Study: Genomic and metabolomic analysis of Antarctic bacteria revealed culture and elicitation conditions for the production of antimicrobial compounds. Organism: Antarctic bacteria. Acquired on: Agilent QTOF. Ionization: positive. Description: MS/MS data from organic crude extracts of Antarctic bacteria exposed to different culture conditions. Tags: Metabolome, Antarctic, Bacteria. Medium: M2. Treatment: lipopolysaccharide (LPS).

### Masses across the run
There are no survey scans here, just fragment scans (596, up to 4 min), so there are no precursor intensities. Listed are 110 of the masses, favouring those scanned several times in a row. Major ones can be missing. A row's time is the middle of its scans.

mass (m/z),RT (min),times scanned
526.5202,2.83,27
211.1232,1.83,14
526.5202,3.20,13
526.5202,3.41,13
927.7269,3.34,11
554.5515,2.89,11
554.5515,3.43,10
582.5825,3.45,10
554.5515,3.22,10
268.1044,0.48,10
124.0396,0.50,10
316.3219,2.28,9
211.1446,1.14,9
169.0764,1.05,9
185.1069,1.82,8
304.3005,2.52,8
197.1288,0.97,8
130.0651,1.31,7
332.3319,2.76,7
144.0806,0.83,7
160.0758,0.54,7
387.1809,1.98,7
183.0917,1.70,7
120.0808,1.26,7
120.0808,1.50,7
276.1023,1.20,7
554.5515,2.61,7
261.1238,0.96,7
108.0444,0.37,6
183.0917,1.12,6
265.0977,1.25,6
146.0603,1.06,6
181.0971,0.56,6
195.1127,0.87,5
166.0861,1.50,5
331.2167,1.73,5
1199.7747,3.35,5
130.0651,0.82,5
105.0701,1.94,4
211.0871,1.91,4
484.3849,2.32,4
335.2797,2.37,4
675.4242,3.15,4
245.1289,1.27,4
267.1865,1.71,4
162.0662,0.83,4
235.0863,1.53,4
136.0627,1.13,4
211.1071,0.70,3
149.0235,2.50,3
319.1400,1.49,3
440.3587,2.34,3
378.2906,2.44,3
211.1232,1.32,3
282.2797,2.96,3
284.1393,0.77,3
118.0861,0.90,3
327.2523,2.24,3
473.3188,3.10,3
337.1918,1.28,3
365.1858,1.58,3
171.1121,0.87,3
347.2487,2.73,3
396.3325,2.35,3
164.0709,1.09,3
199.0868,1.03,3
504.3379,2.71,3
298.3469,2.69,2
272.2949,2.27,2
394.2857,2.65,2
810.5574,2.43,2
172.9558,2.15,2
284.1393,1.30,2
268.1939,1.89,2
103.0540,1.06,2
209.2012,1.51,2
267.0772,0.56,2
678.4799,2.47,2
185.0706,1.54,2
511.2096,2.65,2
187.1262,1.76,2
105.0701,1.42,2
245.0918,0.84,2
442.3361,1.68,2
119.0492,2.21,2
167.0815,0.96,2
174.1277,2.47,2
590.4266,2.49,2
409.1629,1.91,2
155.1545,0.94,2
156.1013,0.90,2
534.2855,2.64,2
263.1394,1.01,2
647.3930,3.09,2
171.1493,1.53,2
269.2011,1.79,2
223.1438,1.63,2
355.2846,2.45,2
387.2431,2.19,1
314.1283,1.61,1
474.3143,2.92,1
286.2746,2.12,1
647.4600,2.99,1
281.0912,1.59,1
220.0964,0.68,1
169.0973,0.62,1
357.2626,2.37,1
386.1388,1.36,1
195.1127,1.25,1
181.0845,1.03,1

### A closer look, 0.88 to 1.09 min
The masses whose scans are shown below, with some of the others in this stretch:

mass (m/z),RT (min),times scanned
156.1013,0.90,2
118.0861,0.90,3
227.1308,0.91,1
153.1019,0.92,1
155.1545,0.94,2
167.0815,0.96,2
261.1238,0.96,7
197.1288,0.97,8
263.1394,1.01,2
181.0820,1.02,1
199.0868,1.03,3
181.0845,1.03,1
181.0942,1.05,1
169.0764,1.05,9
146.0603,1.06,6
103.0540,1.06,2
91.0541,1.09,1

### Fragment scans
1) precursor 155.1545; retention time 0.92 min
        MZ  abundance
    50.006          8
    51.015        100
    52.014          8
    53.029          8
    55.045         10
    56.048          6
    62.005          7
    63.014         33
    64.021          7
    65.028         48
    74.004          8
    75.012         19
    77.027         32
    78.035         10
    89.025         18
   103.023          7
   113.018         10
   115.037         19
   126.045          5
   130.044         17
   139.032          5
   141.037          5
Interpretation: Best ion formula, uncertain: C9H19N2+. This scan alone may not settle the call. Some main peaks are unassigned, so the spectrum may be mixed.

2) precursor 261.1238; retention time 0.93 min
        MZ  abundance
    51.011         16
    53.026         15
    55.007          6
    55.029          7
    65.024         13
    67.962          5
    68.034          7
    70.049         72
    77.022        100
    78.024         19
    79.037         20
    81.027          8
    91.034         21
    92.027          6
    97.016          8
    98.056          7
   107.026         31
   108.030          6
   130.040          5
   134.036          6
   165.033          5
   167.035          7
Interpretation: Likely cyclo(tyrosyl-prolyl), O=C1NC(Cc2ccc(O)cc2)C(=O)N2CCCC12 or a close isomer (C14H16N2O3, [M+H]+). This scan alone may not settle the call. Confidence 0.83.
Assigned peaks: m/z 55.029 C2H3N2+; m/z 65.024 CH5O3+; m/z 77.022 C2H5O3+; m/z 79.037 C2H7O3+

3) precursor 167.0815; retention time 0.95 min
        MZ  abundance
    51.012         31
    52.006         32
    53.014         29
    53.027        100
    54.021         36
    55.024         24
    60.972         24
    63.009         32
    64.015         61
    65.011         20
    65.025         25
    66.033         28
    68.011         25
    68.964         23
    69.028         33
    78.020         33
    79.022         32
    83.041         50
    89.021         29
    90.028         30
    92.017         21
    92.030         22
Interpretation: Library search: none. Formula: undetermined. Fragments with one fitting formula: 53.014 C2HN2+.

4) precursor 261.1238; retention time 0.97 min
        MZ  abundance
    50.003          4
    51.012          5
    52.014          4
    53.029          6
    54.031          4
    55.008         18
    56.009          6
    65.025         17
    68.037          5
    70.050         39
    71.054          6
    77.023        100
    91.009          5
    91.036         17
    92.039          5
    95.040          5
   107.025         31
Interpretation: Tentatively cyclo(tyrosyl-prolyl), O=C1NC(Cc2ccc(O)cc2)C(=O)N2CCCC12 or a related isomer (C14H16N2O3, [M+H]+). This scan alone may not settle the call. Confidence 0.67.
Assigned peaks: m/z 50.003 C3N+; m/z 77.023 C2H5O3+

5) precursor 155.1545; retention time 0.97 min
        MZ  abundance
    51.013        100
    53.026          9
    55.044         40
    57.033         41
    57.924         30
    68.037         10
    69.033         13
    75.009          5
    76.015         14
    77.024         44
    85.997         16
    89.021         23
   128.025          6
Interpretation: Best ion formula, uncertain: C9H19N2+. This scan alone may not settle the call. Some main peaks are unassigned, so the spectrum may be mixed.

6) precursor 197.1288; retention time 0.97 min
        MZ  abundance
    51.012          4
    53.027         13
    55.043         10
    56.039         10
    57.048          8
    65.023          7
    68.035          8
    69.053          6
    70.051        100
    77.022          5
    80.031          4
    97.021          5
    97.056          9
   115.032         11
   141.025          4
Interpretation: Best ion formula, uncertain: C10H17N2O2+. This scan alone may not settle the call. Confidence 0.85.
Structure candidates for C10H16N2O2 [M+H]+, most likely first: 2-(pyrrolidine-1-carbonyl)pyrrolidine-1-carbaldehyde, O=CN1CCCC1C(=O)N1CCCC1: 0.12; other: 0.88

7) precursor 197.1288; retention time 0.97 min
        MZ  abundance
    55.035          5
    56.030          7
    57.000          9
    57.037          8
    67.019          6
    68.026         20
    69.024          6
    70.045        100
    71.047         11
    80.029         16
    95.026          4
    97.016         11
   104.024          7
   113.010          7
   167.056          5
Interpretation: Best ion formula, uncertain: C10H17N2O2+. This scan alone may not settle the call. Some main peaks are unassigned, so the spectrum may be mixed.

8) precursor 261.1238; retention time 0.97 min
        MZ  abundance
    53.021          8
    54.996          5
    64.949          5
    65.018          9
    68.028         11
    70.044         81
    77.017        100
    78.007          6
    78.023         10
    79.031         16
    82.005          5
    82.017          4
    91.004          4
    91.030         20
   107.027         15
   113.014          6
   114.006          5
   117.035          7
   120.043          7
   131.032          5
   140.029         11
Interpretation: Best ion formula, uncertain: C14H17N2O3+. This scan alone may not settle the call. Some main peaks are unassigned, so the spectrum may be mixed.

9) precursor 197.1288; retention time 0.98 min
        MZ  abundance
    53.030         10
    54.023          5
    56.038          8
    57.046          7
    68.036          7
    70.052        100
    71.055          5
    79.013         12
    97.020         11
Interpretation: Best ion formula, uncertain: C10H17N2O2+. Confidence 0.85. Class: Carboxylic acids and derivatives. This scan alone may not settle the call.
Structure candidates for C10H16N2O2 [M+H]+, most likely first: 2-(pyrrolidine-1-carbonyl)pyrrolidine-1-carbaldehyde, O=CN1CCCC1C(=O)N1CCCC1: 0.13; other: 0.87
Assigned peaks: m/z 57.046 C2H5N2+

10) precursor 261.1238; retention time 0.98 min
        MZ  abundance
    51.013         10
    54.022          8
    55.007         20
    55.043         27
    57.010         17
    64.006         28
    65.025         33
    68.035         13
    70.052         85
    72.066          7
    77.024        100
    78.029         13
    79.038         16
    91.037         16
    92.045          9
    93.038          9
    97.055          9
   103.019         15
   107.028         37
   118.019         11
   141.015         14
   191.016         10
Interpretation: Ion C14H17N2O3+, likely [M+H]+ of C14H16N2O3; structure open. This scan alone may not settle the call. Confidence 0.79.
Assigned peaks: m/z 65.025 CH5O3+; m/z 77.024 C2H5O3+; m/z 79.038 C2H7O3+

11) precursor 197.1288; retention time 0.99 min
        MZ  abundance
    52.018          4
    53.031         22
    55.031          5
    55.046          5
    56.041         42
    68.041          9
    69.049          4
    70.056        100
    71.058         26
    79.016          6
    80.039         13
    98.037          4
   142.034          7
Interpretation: Best ion formula, uncertain: C10H17N2O2+. This scan alone may not settle the call. Some main peaks are unassigned, so the spectrum may be mixed.

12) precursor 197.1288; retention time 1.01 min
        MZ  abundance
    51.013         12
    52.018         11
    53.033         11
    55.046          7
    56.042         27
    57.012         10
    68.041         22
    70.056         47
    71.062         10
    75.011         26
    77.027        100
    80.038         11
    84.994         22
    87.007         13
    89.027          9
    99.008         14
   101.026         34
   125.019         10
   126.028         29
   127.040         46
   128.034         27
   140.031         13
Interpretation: Best ion formula, uncertain: C10H17N2O2+. This scan alone may not settle the call. Some main peaks are unassigned, so the spectrum may be mixed.

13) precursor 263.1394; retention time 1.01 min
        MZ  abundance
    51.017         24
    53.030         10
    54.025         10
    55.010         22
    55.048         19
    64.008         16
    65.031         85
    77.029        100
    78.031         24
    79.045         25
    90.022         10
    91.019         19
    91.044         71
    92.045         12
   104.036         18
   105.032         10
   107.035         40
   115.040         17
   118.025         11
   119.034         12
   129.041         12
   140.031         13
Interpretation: Composition C14H19N2O3+; not identified further. This scan alone may not settle the call. Some main peaks are unassigned, so the spectrum may be mixed.

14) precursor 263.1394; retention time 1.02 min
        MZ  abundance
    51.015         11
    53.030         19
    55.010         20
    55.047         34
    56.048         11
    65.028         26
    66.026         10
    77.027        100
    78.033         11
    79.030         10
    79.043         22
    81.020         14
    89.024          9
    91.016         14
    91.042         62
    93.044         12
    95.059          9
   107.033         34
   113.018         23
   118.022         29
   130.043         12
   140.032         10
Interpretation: Composition C14H19N2O3+; not identified further. This scan alone may not settle the call.

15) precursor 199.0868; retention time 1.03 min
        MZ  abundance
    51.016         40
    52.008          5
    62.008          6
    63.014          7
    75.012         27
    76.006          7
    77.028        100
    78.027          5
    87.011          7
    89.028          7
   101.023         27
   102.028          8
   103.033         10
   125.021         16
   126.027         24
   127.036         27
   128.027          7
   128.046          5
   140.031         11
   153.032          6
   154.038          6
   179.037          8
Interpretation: Composition C12H11N2O+; not identified further. This scan alone may not settle the call. Some main peaks are unassigned, so the spectrum may be mixed.

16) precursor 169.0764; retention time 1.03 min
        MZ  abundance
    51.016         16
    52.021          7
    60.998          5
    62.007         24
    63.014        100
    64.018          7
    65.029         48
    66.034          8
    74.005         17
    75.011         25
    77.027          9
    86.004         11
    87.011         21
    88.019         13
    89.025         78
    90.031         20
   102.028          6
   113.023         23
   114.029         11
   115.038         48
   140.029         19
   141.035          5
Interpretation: Composition C11H9N2+; not identified further. This scan alone may not settle the call. Some main peaks are unassigned, so the spectrum may be mixed.

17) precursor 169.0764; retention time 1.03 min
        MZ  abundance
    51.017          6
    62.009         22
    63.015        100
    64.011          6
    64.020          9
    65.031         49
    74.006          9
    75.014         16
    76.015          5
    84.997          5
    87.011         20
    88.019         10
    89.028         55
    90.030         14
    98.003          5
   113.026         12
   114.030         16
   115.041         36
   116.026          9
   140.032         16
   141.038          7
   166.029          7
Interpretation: Composition C11H9N2+; not identified further. This scan alone may not settle the call. Some main peaks are unassigned, so the spectrum may be mixed.

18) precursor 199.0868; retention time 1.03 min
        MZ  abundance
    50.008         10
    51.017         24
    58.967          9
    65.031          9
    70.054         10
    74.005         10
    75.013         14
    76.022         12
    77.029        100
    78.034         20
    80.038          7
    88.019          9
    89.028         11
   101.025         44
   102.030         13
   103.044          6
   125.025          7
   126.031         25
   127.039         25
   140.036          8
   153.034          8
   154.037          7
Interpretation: Composition C12H11N2O+; not identified further. This scan alone may not settle the call. Some main peaks are unassigned, so the spectrum may be mixed.

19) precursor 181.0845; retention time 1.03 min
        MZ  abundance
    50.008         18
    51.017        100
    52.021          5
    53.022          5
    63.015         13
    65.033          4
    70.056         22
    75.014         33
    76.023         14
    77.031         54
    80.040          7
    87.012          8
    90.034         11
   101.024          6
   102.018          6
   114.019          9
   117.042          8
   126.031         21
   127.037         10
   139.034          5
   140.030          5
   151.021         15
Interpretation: Best ion formula, uncertain: C10H13O3+. This scan alone may not settle the call. Some main peaks are unassigned, so the spectrum may be mixed.

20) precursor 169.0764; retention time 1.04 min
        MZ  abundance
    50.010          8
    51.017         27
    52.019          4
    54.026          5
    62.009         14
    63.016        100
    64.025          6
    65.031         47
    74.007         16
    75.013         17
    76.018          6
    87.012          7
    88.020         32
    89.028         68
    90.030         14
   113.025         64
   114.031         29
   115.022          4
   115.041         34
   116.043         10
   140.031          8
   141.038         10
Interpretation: Composition C11H9N2+; not identified further. This scan alone may not settle the call. Some main peaks are unassigned, so the spectrum may be mixed.

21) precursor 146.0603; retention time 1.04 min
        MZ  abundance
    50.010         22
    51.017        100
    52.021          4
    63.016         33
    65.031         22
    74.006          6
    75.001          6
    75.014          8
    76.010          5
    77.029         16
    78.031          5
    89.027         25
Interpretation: Composition C9H8NO+; not identified further. Some main peaks are unassigned, so the spectrum may be mixed.

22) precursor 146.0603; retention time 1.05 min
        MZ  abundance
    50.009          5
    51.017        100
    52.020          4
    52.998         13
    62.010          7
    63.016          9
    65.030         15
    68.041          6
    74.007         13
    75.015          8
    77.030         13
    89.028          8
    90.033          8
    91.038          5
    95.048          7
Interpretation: Composition C9H8NO+; not identified further. Some main peaks are unassigned, so the spectrum may be mixed.

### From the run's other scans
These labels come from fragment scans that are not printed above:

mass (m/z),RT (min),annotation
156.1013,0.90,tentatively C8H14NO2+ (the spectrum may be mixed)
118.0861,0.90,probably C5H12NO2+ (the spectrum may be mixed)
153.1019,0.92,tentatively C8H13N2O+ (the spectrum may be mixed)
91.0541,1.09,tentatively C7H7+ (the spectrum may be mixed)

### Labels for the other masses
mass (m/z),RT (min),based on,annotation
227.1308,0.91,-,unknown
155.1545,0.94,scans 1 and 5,tentatively C9H19N2+ (the spectrum may be mixed)
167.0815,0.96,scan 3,unknown
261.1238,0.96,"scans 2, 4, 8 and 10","likely cyclo(tyrosyl-prolyl) or an isomer, C14H16N2O3 [M+H]+"
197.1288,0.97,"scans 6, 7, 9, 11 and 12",tentatively C10H17N2O2+
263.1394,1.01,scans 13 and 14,probably C14H19N2O3+ (the spectrum may be mixed)
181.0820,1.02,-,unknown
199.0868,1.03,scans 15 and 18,probably C12H11N2O+ (the spectrum may be mixed)
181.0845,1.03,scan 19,tentatively C10H13O3+ (the spectrum may be mixed)
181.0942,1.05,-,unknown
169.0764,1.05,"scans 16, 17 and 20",probably C11H9N2+ (the spectrum may be mixed)
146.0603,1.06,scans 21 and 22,probably C9H8NO+ (the spectrum may be mixed)
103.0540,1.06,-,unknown